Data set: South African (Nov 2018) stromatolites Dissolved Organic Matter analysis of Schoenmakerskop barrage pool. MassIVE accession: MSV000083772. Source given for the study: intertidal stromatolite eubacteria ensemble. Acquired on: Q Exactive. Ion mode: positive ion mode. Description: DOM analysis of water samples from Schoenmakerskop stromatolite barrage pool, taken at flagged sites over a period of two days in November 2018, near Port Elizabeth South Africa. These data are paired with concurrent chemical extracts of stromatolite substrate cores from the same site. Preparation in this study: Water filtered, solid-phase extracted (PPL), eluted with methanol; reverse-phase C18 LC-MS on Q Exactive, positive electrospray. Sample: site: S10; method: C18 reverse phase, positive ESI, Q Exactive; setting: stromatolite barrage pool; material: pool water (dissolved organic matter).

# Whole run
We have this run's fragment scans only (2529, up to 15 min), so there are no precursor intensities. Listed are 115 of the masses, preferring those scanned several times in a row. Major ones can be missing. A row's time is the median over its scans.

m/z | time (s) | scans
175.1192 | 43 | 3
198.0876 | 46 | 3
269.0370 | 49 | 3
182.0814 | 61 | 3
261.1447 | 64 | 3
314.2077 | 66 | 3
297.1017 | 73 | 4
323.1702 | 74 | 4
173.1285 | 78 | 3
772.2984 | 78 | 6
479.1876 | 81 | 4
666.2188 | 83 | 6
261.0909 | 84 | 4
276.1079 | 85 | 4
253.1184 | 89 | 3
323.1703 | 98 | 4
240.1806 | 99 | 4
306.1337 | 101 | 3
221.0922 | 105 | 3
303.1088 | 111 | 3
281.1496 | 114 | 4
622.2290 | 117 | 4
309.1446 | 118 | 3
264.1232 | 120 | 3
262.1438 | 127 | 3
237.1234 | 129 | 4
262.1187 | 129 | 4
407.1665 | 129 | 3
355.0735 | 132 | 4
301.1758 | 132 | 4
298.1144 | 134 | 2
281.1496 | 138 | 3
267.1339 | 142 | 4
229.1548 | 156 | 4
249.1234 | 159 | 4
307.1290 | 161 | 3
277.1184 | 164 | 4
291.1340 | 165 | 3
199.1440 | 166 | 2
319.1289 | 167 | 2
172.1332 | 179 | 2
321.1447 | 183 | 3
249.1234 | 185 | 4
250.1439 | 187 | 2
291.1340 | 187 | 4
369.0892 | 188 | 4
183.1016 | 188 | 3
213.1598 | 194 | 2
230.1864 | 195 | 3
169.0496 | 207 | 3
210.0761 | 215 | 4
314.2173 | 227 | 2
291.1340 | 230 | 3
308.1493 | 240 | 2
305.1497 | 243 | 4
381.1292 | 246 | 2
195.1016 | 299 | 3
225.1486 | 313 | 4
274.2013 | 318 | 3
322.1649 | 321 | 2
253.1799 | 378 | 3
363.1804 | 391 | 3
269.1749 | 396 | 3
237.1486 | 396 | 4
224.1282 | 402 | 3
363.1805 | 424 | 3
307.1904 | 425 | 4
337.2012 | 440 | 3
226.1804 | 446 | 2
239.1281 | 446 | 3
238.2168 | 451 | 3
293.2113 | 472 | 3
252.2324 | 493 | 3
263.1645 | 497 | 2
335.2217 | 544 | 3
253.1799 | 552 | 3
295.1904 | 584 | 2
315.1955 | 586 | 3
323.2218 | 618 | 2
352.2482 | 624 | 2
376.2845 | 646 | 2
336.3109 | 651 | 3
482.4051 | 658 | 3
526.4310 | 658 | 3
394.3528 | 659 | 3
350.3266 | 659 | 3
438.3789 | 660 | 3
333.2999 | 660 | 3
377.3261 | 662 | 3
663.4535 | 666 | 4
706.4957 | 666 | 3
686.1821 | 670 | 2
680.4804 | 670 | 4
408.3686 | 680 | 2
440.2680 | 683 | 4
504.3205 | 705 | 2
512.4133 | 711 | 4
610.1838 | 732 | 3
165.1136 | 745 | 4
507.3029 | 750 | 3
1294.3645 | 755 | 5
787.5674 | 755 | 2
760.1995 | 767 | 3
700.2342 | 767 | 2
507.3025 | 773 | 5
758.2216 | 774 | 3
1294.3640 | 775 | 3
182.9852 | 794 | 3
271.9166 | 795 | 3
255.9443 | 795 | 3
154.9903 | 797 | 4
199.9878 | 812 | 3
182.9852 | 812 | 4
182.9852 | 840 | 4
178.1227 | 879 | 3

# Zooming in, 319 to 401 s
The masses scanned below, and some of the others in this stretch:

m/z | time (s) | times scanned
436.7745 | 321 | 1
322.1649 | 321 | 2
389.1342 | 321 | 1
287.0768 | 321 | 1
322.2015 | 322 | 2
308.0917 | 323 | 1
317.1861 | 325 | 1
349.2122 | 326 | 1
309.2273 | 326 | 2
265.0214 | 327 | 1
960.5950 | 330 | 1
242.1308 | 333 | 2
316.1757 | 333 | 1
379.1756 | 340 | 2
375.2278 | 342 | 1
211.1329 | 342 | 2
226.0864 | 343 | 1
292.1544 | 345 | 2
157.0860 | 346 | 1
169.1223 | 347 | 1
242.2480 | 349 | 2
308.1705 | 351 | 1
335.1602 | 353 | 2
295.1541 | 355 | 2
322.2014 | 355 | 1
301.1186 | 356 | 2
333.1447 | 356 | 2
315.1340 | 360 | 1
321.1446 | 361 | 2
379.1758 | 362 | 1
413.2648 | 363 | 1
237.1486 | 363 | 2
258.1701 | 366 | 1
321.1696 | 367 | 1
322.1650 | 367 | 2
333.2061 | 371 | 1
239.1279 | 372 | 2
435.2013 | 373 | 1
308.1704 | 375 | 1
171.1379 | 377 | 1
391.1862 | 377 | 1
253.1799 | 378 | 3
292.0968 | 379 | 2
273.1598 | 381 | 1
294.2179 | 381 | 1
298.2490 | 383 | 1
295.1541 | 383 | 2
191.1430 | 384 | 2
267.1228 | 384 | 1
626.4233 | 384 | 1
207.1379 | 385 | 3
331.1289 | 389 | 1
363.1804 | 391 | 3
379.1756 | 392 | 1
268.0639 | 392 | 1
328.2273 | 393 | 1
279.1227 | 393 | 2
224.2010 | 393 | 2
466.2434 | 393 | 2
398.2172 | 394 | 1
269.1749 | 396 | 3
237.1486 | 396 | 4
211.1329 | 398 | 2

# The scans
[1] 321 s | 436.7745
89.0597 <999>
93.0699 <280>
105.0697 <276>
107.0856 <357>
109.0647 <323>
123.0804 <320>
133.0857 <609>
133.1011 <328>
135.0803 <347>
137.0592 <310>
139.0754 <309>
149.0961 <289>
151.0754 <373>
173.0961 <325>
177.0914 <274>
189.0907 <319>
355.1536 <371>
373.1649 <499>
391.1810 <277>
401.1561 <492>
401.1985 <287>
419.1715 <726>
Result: Low-mass fragments fit 151.0754 C9H11O2+, 149.0961 C10H13O+, 139.0754 C8H11O2+, 135.0803 C9H11O+, 133.1011 C10H13+, 133.0857 C6H13O3+, 123.0804 C8H11O+, 109.0647 C7H9O+, 107.0856 C8H11+, 105.0697 C8H9+, 93.0699 C7H9+, 89.0597 C4H9O2+. Commonly read as 133.0857 (polyethylene glycol unit), 89.0597 (polyethylene glycol unit), though other structures fit. Formula: undetermined. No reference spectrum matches.

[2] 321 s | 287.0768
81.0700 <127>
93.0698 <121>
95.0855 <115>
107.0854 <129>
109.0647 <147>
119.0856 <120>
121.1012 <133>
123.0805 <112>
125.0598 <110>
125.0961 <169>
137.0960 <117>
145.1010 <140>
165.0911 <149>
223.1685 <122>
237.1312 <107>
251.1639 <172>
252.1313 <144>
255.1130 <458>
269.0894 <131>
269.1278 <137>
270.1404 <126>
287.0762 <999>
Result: Low-mass fragments fit 125.0961 C8H13O+, 125.0598 C7H9O2+, 123.0805 C8H11O+, 109.0647 C7H9O+, 95.0855 C7H11+, 93.0698 C7H9+, 81.0700 C6H9+. Formula: undetermined. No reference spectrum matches.

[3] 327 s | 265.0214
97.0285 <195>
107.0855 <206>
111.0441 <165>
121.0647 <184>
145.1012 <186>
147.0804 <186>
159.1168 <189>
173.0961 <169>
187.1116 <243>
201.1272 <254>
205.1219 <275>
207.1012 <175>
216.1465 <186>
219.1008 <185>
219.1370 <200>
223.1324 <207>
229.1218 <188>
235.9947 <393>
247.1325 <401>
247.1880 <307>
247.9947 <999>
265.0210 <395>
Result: Mass differences fit NH3 to 247.9947. Low-mass fragments fit 111.0441 C6H7O2+, 97.0285 C5H5O2+. Formula: undetermined. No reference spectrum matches.

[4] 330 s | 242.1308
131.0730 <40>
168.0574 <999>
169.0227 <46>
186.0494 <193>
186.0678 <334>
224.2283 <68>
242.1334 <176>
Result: Tentatively threo-Dihydrobupropion, CC(NC(C)(C)C)C(O)c1cccc(Cl)c1 (C13H20ClNO, [M+H]+). (p = 0.69).
Peak assignments:
- 186.0678: C9H13ClNO+ (loss of C4H8)
- 168.0574: C9H11ClN+ (loss of C4H10O)
Chance of each structure for C13H20ClNO [M+H]+:
- threo-Dihydrobupropion, CC(NC(C)(C)C)C(O)c1cccc(Cl)c1 (0.69)
- not listed (0.31)

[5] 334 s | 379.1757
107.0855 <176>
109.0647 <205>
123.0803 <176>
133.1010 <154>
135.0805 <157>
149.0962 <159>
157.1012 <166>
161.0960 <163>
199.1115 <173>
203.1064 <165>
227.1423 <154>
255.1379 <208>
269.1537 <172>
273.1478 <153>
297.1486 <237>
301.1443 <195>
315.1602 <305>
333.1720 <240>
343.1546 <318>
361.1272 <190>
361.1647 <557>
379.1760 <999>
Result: Ion C20H27O7+, likely [M+H]+ of C20H26O7; structure open. (p = 0.90).
Peak assignments:
- 379.1760: precursor
- 361.1647: C20H25O6+ (loss of H2O)
- 343.1546: C20H23O5+ (loss of 2 H2O)
- 297.1486: C19H21O3+
- 273.1478: C17H21O3+
- 269.1537: C18H21O2+
- 255.1379: C17H19O2+
- 227.1423: C16H19O+
- 203.1064: C13H15O2+
- 199.1115: C14H15O+
- 161.0960: C11H13O+
- 157.1012: C12H13+
- 149.0962: C10H13O+
- 135.0805: C9H11O+
- 133.1010: C10H13+
- 123.0803: C8H11O+
- 109.0647: C7H9O+
- 107.0855: C8H11+

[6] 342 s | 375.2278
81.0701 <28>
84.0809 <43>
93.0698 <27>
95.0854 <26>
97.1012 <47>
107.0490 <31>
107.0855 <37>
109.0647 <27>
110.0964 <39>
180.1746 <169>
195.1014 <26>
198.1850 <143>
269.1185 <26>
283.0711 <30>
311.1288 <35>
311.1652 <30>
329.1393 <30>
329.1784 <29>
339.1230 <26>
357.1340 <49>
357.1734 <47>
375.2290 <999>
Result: Low-mass fragments fit 110.0964 C7H12N+, 109.0647 C7H9O+, 107.0855 C8H11+, 107.0490 C7H7O+, 97.1012 C7H13+, 95.0854 C7H11+, 93.0698 C7H9+, 84.0809 C5H10N+, 81.0701 C6H9+. Commonly read as 84.0809 (lysine or pipecolate immonium), though other structures fit. Ranked ion formulas (unconfirmed): C21H31N2O4+, score 0.13. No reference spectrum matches.

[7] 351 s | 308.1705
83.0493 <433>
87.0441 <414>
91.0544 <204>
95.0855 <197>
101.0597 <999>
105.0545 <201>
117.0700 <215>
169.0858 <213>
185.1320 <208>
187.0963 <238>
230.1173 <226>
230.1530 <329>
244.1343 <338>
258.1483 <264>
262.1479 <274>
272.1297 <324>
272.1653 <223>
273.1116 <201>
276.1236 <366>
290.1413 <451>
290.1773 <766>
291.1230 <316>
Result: The ion is C13H26NO7+. A better scan would help confirm this.

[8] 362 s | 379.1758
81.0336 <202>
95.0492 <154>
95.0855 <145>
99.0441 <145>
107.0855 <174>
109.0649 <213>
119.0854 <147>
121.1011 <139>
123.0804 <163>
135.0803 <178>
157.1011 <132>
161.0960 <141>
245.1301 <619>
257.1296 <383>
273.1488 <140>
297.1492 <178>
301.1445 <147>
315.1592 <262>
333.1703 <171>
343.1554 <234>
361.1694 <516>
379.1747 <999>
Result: Ion C20H27O7+, likely [M+H]+ of C20H26O7; structure open. (p = 0.78).
Peak assignments:
- 379.1747: precursor
- 333.1703: C19H25O5+ (loss of CH2O2)
- 315.1592: C19H23O4+ (loss of CH2O2 + H2O)
- 297.1492: C19H21O3+
- 273.1488: C17H21O3+
- 161.0960: C11H13O+
- 157.1011: C12H13+
- 135.0803: C9H11O+
- 123.0804: C8H11O+
- 119.0854: C9H11+
- 109.0649: C7H9O+
- 107.0855: C8H11+
- 99.0441: C5H7O2+
- 95.0855: C7H11+
- 95.0492: C6H7O+
- 81.0336: C5H5O+

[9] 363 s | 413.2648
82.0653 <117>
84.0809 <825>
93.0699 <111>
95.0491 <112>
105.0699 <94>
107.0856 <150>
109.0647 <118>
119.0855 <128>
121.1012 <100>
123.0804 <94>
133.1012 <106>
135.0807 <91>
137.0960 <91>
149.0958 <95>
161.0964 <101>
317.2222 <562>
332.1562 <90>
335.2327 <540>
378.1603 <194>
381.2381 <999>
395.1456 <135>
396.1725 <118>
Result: Mass differences fit CH4O to 381.2381. Low-mass fragments fit 149.0958 C10H13O+, 137.0960 C9H13O+, 135.0807 C9H11O+, 133.1012 C10H13+, 123.0804 C8H11O+, 119.0855 C9H11+, 109.0647 C7H9O+, 107.0856 C8H11+, 105.0699 C8H9+, 95.0491 C6H7O+, 93.0699 C7H9+, 84.0809 C5H10N+, 82.0653 C5H8N+. Commonly read as 84.0809 (lysine or pipecolate immonium), though other structures fit. Ranked ion formulas (unconfirmed): C21H37N2O6+, score 0.40. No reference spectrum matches.

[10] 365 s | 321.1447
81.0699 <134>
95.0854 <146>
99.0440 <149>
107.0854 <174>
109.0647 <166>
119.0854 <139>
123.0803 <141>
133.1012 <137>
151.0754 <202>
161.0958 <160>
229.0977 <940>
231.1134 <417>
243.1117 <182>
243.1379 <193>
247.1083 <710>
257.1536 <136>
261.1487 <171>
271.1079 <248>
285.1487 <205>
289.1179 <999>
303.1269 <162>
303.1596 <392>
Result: Ion C16H21N2O5+, likely [M+H]+ of C16H20N2O5; structure open. (p = 0.80).
Peak assignments:
- 289.1179: C15H17N2O4+ (loss of CH4O)
- 271.1079: C15H15N2O3+
- 247.1083: C13H15N2O3+ (loss of C3H6O2)
- 231.1134: C13H15N2O2+ (loss of C3H6O3)
- 229.0977: C13H13N2O2+ (loss of C3H8O3)
- 161.0958: C11H13O+
- 151.0754: C9H11O2+
- 133.1012: C10H13+
- 123.0803: C8H11O+
- 119.0854: C9H11+
- 109.0647: C7H9O+
- 107.0854: C8H11+
- 99.0440: C5H7O2+
- 95.0854: C7H11+
- 81.0699: C6H9+

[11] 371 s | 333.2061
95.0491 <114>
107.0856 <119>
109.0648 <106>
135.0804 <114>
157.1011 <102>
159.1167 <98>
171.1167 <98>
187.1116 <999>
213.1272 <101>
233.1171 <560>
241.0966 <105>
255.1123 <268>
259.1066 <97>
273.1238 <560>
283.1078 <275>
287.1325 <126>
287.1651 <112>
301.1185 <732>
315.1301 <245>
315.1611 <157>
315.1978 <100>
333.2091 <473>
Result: The ion is C20H29O4+.

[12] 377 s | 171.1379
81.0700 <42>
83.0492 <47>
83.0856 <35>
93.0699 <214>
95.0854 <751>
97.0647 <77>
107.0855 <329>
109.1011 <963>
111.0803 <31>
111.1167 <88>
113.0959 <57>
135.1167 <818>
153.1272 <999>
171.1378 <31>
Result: Ion C10H19O2+, likely [M+H]+ of C10H18O2; structure open. (p = 0.98).
Peak assignments:
- 171.1378: precursor
- 153.1272: C10H17O+ (loss of H2O)
- 135.1167: C10H15+ (loss of 2 H2O)
- 113.0959: C7H13O+ (loss of C3H6O)
- 111.1167: C8H15+ (loss of C2H4O2)
- 109.1011: C8H13+ (loss of C2H6O2)
- 107.0855: C8H11+
- 97.0647: C6H9O+ (loss of C4H10O)
- 95.0854: C7H11+ (loss of C3H8O2)
- 93.0699: C7H9+
- 83.0492: C5H7O+ (loss of C5H12O)
- 81.0700: C6H9+ (loss of C4H10O2)
Chance of each structure for C10H18O2 [M+H]+:
- 3-propan-2-ylheptane-2,6-dione, CC(=O)CCC(C(C)=O)C(C)C (0.21)
- delta-Decalactone, CCCCCC1CCCC(=O)O1 (0.08)
- decane-2,9-dione, CC(=O)CCCCCCC(C)=O (0.04)
- not listed (0.67)

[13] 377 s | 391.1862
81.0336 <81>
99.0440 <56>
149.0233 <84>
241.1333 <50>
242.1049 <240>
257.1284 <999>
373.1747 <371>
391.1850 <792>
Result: Ion C20H27N2O6+, likely [M+H]+ of C20H26N2O6; structure open. (p = 0.77).
Peak assignments:
- 391.1850: precursor
- 373.1747: C20H25N2O5+ (loss of H2O)
- 257.1284: C15H17N2O2+
- 242.1049: C14H14N2O2+•
- 241.1333: C15H17N2O+
- 149.0233: C8H5O3+
- 99.0440: C5H7O2+
- 81.0336: C5H5O+

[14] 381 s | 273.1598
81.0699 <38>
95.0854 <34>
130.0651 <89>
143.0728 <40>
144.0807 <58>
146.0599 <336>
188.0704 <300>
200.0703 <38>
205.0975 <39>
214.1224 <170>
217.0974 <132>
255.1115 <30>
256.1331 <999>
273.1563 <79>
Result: Ion C16H21N2O2+, likely [M+H]+ of C16H20N2O2; structure open. (p = 0.94). Class: Indoles and derivatives.
Peak assignments:
- 273.1563: precursor
- 256.1331: C16H18NO2+ (loss of NH3)
- 217.0974: C12H13N2O2+ (loss of C4H8)
- 214.1224: C14H16NO+ (loss of C2H5NO)
- 188.0704: C11H10NO2+ (loss of C5H11N)
- 146.0599: C9H8NO+
- 144.0807: C10H10N+
- 130.0651: C9H8N+
Chance of each structure for C16H20N2O2 [M+H]+:
- CC(C)=CCc1cccc2[nH]cc(CC(N)C(=O)O)c12 (0.19)
- R-n-dmat, C=CC(C)(C)n1cc(CC(N)C(=O)O)c2ccccc21 (0.12)
- 2-amino-3-[1-(3-methylbut-2-enyl)indol-3-yl]propanoic acid, CC(C)=CCn1cc(CC(N)C(=O)O)c2ccccc21 (0.04)
- 7-(3-methylbut-2-enyl)-tryptophan, CC(C)=CCc1cccc2c(CC(N)C(=O)O)c[nH]c12 (0.04)
- CC(C)=CCc1ccc2c(CC(N)C(=O)O)c[nH]c2c1 (0.04)
- not listed (0.57)

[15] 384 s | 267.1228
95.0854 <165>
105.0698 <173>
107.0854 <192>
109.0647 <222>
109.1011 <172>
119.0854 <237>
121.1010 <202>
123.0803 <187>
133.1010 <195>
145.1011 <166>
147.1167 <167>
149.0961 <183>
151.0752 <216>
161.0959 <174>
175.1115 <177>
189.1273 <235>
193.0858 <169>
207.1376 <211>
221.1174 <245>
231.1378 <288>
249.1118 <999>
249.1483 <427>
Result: Mass differences fit H2O to 249.1118, CH2O2 to 221.1174, C6H10O5 to 105.0698. Low-mass fragments fit 151.0752 C9H11O2+, 149.0961 C10H13O+, 147.1167 C11H15+, 145.1011 C11H13+, 133.1010 C10H13+, 123.0803 C8H11O+, 119.0854 C9H11+, 109.1011 C8H13+, 109.0647 C7H9O+, 107.0854 C8H11+, 105.0698 C8H9+, 95.0854 C7H11+. Formula: undetermined. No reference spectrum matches.

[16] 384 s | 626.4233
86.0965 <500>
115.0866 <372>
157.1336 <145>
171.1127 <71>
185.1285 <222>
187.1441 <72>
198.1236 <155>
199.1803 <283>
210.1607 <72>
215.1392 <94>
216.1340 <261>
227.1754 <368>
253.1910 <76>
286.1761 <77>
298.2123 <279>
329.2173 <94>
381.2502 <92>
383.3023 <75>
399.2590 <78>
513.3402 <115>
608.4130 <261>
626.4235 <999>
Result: Ion C30H56N7O7+, likely [M+H]+ of C30H55N7O7; structure open. (p = 0.96).
Peak assignments:
- 626.4235: precursor
- 608.4130: C30H54N7O6+ (loss of H2O)
- 513.3402: C24H45N6O6+
- 383.3023: C20H39N4O3+
- 381.2502: C19H33N4O4+
- 329.2173: C15H29N4O4+
- 298.2123: C15H28N3O3+
- 286.1761: C13H24N3O4+
- 253.1910: C14H25N2O2+
- 227.1754: C12H23N2O2+
- 216.1340: C9H18N3O3+
- 215.1392: C10H19N2O3+
- 210.1607: C11H20N3O+
- 199.1803: C11H23N2O+
- 198.1236: C9H16N3O2+
- 187.1441: C9H19N2O2+
- 185.1285: C9H17N2O2+
- 171.1127: C8H15N2O2+
- 157.1336: C8H17N2O+
- 115.0866: C5H11N2O+
- 86.0965: C5H12N+

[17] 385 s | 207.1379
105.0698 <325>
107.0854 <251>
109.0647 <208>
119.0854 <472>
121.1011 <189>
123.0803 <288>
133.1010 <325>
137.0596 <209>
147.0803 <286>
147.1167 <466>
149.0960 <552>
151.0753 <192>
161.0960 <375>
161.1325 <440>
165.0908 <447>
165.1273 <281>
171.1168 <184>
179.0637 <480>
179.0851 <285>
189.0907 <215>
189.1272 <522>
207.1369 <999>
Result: Ion C13H19O2+, likely [M+H]+ of C13H18O2; structure open. (p = 0.77).
Peak assignments:
- 207.1369: precursor
- 189.1272: C13H17O+ (loss of H2O)
- 171.1168: C13H15+ (loss of 2 H2O)
- 165.1273: C11H17O+ (loss of C2H2O)
- 165.0908: C10H13O2+ (loss of C3H6)
- 161.1325: C12H17+ (loss of CH2O2)
- 161.0960: C11H13O+ (loss of C2H6O)
- 151.0753: C9H11O2+ (loss of C4H8)
- 149.0960: C10H13O+ (loss of C3H6O)
- 147.1167: C11H15+ (loss of C2H4O2)
- 147.0803: C10H11O+ (loss of C3H8O)
- 137.0596: C8H9O2+ (loss of C5H10)
- 133.1010: C10H13+ (loss of C3H6O2)
- 123.0803: C8H11O+ (loss of C5H8O)
- 119.0854: C9H11+ (loss of C4H8O2)
- 109.0647: C7H9O+ (loss of C6H10O)
- 107.0854: C8H11+
- 105.0698: C8H9+
Chance of each structure for C13H18O2 [M+H]+:
- 4-Oxo-b-ionone, CC(=O)C=CC1=C(C)C(=O)CCC1(C)C (0.07)
- CC1=CCC2(O1)C(C)=CC(=O)CC2(C)C (0.06)
- 3,5,5-trimethyl-4-[(E)-3-oxobut-1-enyl]cyclohex-3-en-1-one, CC(=O)C=CC1=C(C)CC(=O)CC1(C)C (0.05)
- not listed (0.82)

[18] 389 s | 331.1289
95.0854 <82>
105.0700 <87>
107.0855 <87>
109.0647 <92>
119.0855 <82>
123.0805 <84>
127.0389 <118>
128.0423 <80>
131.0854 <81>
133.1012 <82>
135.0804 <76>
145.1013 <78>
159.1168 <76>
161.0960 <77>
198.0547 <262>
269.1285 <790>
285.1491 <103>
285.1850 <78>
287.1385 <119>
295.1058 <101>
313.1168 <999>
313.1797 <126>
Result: The ion is C17H19N2O5+.

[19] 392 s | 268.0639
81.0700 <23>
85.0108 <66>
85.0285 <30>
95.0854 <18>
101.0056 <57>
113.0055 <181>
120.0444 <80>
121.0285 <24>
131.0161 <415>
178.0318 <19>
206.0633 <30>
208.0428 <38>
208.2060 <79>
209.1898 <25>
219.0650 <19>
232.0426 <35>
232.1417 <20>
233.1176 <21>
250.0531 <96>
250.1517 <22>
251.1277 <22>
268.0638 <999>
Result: Ion C12H14NO4S+, likely [M+H]+ of C12H13NO4S; structure open. (p = 0.85).
Peak assignments:
- 268.0638: precursor
- 250.0531: C12H12NO3S+ (loss of H2O)
- 232.0426: C12H10NO2S+ (loss of 2 H2O)
- 219.0650: C12H11O4+ (loss of H3NS)
- 208.0428: C10H10NO2S+ (loss of C2H4O2)
- 206.0633: C11H12NOS+ (loss of CH2O3)
- 178.0318: C9H8NOS+ (loss of C3H6O3)
- 131.0161: C5H7O2S+
- 121.0285: C7H5O2+
- 120.0444: C7H6NO+
- 113.0055: C5H5OS+
- 101.0056: C4H5OS+
- 95.0854: C7H11+
- 85.0285: C4H5O2+
- 85.0108: C4H5S+
- 81.0700: C6H9+

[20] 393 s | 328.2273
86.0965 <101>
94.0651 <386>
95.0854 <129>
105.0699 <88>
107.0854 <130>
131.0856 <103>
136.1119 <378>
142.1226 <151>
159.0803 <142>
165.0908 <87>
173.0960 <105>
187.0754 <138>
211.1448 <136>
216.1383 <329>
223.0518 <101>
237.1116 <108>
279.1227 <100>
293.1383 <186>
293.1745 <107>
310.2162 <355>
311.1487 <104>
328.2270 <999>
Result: Ion C21H30NO2+, likely [M+H]+ of C21H29NO2; structure open. (p = 0.73).
Peak assignments:
- 328.2270: precursor
- 310.2162: C21H28NO+ (loss of H2O)
- 216.1383: C14H18NO+
- 187.0754: C12H11O2+
- 173.0960: C12H13O+
- 165.0908: C10H13O2+
- 159.0803: C11H11O+
- 142.1226: C8H16NO+
- 136.1119: C9H14N+
- 131.0856: C10H11+
- 107.0854: C8H11+
- 105.0699: C8H9+
- 95.0854: C7H11+
- 94.0651: C6H8N+
- 86.0965: C5H12N+

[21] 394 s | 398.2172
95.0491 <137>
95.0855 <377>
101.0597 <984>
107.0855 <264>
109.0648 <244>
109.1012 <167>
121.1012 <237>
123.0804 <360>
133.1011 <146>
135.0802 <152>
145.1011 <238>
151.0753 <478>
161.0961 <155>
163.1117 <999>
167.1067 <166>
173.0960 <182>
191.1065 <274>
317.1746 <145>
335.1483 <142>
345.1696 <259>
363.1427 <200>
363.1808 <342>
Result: Ion C20H32NO7+, likely [M+NH4]+ of C20H28O7; structure open. (p = 0.96).
Peak assignments:
- 363.1808: C20H27O6+ (loss of H2O + NH3)
- 345.1696: C20H25O5+ (loss of 2 H2O + NH3)
- 335.1483: C18H23O6+
- 317.1746: C19H25O4+
- 191.1065: C12H15O2+
- 173.0960: C12H13O+
- 167.1067: C10H15O2+
- 163.1117: C11H15O+
- 161.0961: C11H13O+
- 151.0753: C9H11O2+
- 145.1011: C11H13+
- 135.0802: C9H11O+
- 133.1011: C10H13+
- 123.0804: C8H11O+
- 109.1012: C8H13+
- 109.0648: C7H9O+
- 107.0855: C8H11+
- 101.0597: C5H9O2+
- 95.0855: C7H11+
- 95.0491: C6H7O+
Chance of each structure for C20H28O7 [M+NH4]+:
- Cinncassiol C1, CC(CO)C1=CC(=O)C2(C)CC3(O)OC4(C(=O)C13C)C(O)C(C)CCC24O (0.10)
- not listed (0.90)

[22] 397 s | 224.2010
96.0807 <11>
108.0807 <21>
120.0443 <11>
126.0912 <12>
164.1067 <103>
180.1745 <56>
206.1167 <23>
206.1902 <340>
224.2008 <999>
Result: The ion is C14H26NO+. (p = 1.00).
Peak assignments:
- 224.2008: precursor
- 206.1902: C14H24N+ (loss of H2O)
- 180.1745: C12H22N+ (loss of C2H4O)
- 108.0807: C7H10N+

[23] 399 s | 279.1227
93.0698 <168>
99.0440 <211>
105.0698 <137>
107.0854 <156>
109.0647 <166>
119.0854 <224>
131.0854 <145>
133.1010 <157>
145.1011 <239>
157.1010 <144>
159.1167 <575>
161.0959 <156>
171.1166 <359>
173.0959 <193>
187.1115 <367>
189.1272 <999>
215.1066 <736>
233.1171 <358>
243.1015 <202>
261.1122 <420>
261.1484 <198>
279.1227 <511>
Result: Level 3: related to the [M+H]+ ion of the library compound, CC1C(=O)OC2C1CCC1(C)C(=O)C(=O)C(O)C(C)C21, with -H2 (-2.0157 Da). Formula C15H18O5, [M+H]+. The link is tentative.
Peak assignments:
- 279.1227: precursor
- 261.1122: C15H17O4+ (loss of H2O)
- 243.1015: C15H15O3+ (loss of 2 H2O)
- 233.1171: C14H17O3+ (loss of CH2O2)
- 215.1066: C14H15O2+ (loss of CH2O2 + H2O)
- 189.1272: C13H17O+ (loss of C2H2O4)
- 187.1115: C13H15O+ (loss of C2H4O4)
- 173.0959: C12H13O+
- 171.1166: C13H15+
- 161.0959: C11H13O+
- 159.1167: C12H15+
- 157.1010: C12H13+
- 145.1011: C11H13+
- 133.1010: C10H13+
- 131.0854: C10H11+
- 119.0854: C9H11+
- 109.0647: C7H9O+
- 107.0854: C8H11+
- 105.0698: C8H9+
- 93.0698: C7H9+

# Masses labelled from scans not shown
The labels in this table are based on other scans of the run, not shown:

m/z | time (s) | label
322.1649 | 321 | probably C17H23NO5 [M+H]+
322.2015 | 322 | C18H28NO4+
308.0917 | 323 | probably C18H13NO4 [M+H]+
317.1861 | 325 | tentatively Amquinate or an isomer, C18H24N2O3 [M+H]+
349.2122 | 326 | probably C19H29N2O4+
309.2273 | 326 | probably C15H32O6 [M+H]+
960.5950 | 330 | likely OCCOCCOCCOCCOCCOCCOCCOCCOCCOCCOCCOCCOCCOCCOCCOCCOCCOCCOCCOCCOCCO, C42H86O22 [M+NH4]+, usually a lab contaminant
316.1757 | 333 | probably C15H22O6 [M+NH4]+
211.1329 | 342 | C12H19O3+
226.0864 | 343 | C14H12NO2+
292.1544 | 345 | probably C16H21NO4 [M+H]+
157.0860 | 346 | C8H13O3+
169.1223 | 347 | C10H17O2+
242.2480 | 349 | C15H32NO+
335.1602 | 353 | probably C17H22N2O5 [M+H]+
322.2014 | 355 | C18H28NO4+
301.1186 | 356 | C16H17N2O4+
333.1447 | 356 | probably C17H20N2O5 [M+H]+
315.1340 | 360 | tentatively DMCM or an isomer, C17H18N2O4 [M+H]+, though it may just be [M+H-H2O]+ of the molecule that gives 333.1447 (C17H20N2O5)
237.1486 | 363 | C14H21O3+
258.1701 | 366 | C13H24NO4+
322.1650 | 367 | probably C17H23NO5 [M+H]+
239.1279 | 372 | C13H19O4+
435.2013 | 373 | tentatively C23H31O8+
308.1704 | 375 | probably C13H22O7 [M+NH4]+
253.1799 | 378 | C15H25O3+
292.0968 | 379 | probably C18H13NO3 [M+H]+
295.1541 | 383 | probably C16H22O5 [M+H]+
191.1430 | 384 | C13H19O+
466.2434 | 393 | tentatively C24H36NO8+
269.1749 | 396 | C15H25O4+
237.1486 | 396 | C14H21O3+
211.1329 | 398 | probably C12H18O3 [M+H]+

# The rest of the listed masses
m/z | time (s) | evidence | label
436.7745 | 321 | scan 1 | unknown
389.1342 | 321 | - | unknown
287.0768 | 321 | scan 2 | unknown
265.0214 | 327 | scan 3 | unknown
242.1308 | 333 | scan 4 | tentatively threo-Dihydrobupropion, C13H20ClNO [M+H]+
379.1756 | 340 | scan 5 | probably C20H26O7 [M+H]+
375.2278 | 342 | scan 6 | unknown
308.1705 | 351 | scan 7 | probably C13H26NO7+
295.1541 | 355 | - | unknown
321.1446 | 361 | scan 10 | probably C16H20N2O5 [M+H]+
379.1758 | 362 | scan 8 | probably C20H26O7 [M+H]+
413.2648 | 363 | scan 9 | unknown
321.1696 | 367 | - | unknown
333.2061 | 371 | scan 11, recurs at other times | probably C20H29O4+ (perhaps background, or a peak's tail)
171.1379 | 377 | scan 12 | probably C10H18O2 [M+H]+
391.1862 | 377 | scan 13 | probably C20H26N2O6 [M+H]+
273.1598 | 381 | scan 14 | probably C16H20N2O2 [M+H]+
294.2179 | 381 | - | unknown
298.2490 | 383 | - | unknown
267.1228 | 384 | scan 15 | unknown
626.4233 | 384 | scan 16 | probably C30H55N7O7 [M+H]+
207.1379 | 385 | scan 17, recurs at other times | probably C13H18O2 [M+H]+ (perhaps background, or a peak's tail)
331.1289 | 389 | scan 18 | probably C17H19N2O5+
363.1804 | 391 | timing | probably [M+H-H2O]+ of the molecule that gives 398.2172 (C20H28O7)
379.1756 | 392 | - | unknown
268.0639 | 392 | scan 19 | probably C12H13NO4S [M+H]+
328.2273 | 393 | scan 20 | probably C21H29NO2 [M+H]+
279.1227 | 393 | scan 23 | probably C15H18O5 [M+H]+
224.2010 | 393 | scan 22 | C14H26NO+
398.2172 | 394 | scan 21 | probably C20H28O7 [M+NH4]+

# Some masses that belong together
- At 394 s, 2 masses probably come from one molecule, C20H28O7: 398.2172 [M+NH4]+ and 363.1804 [M+H-H2O]+.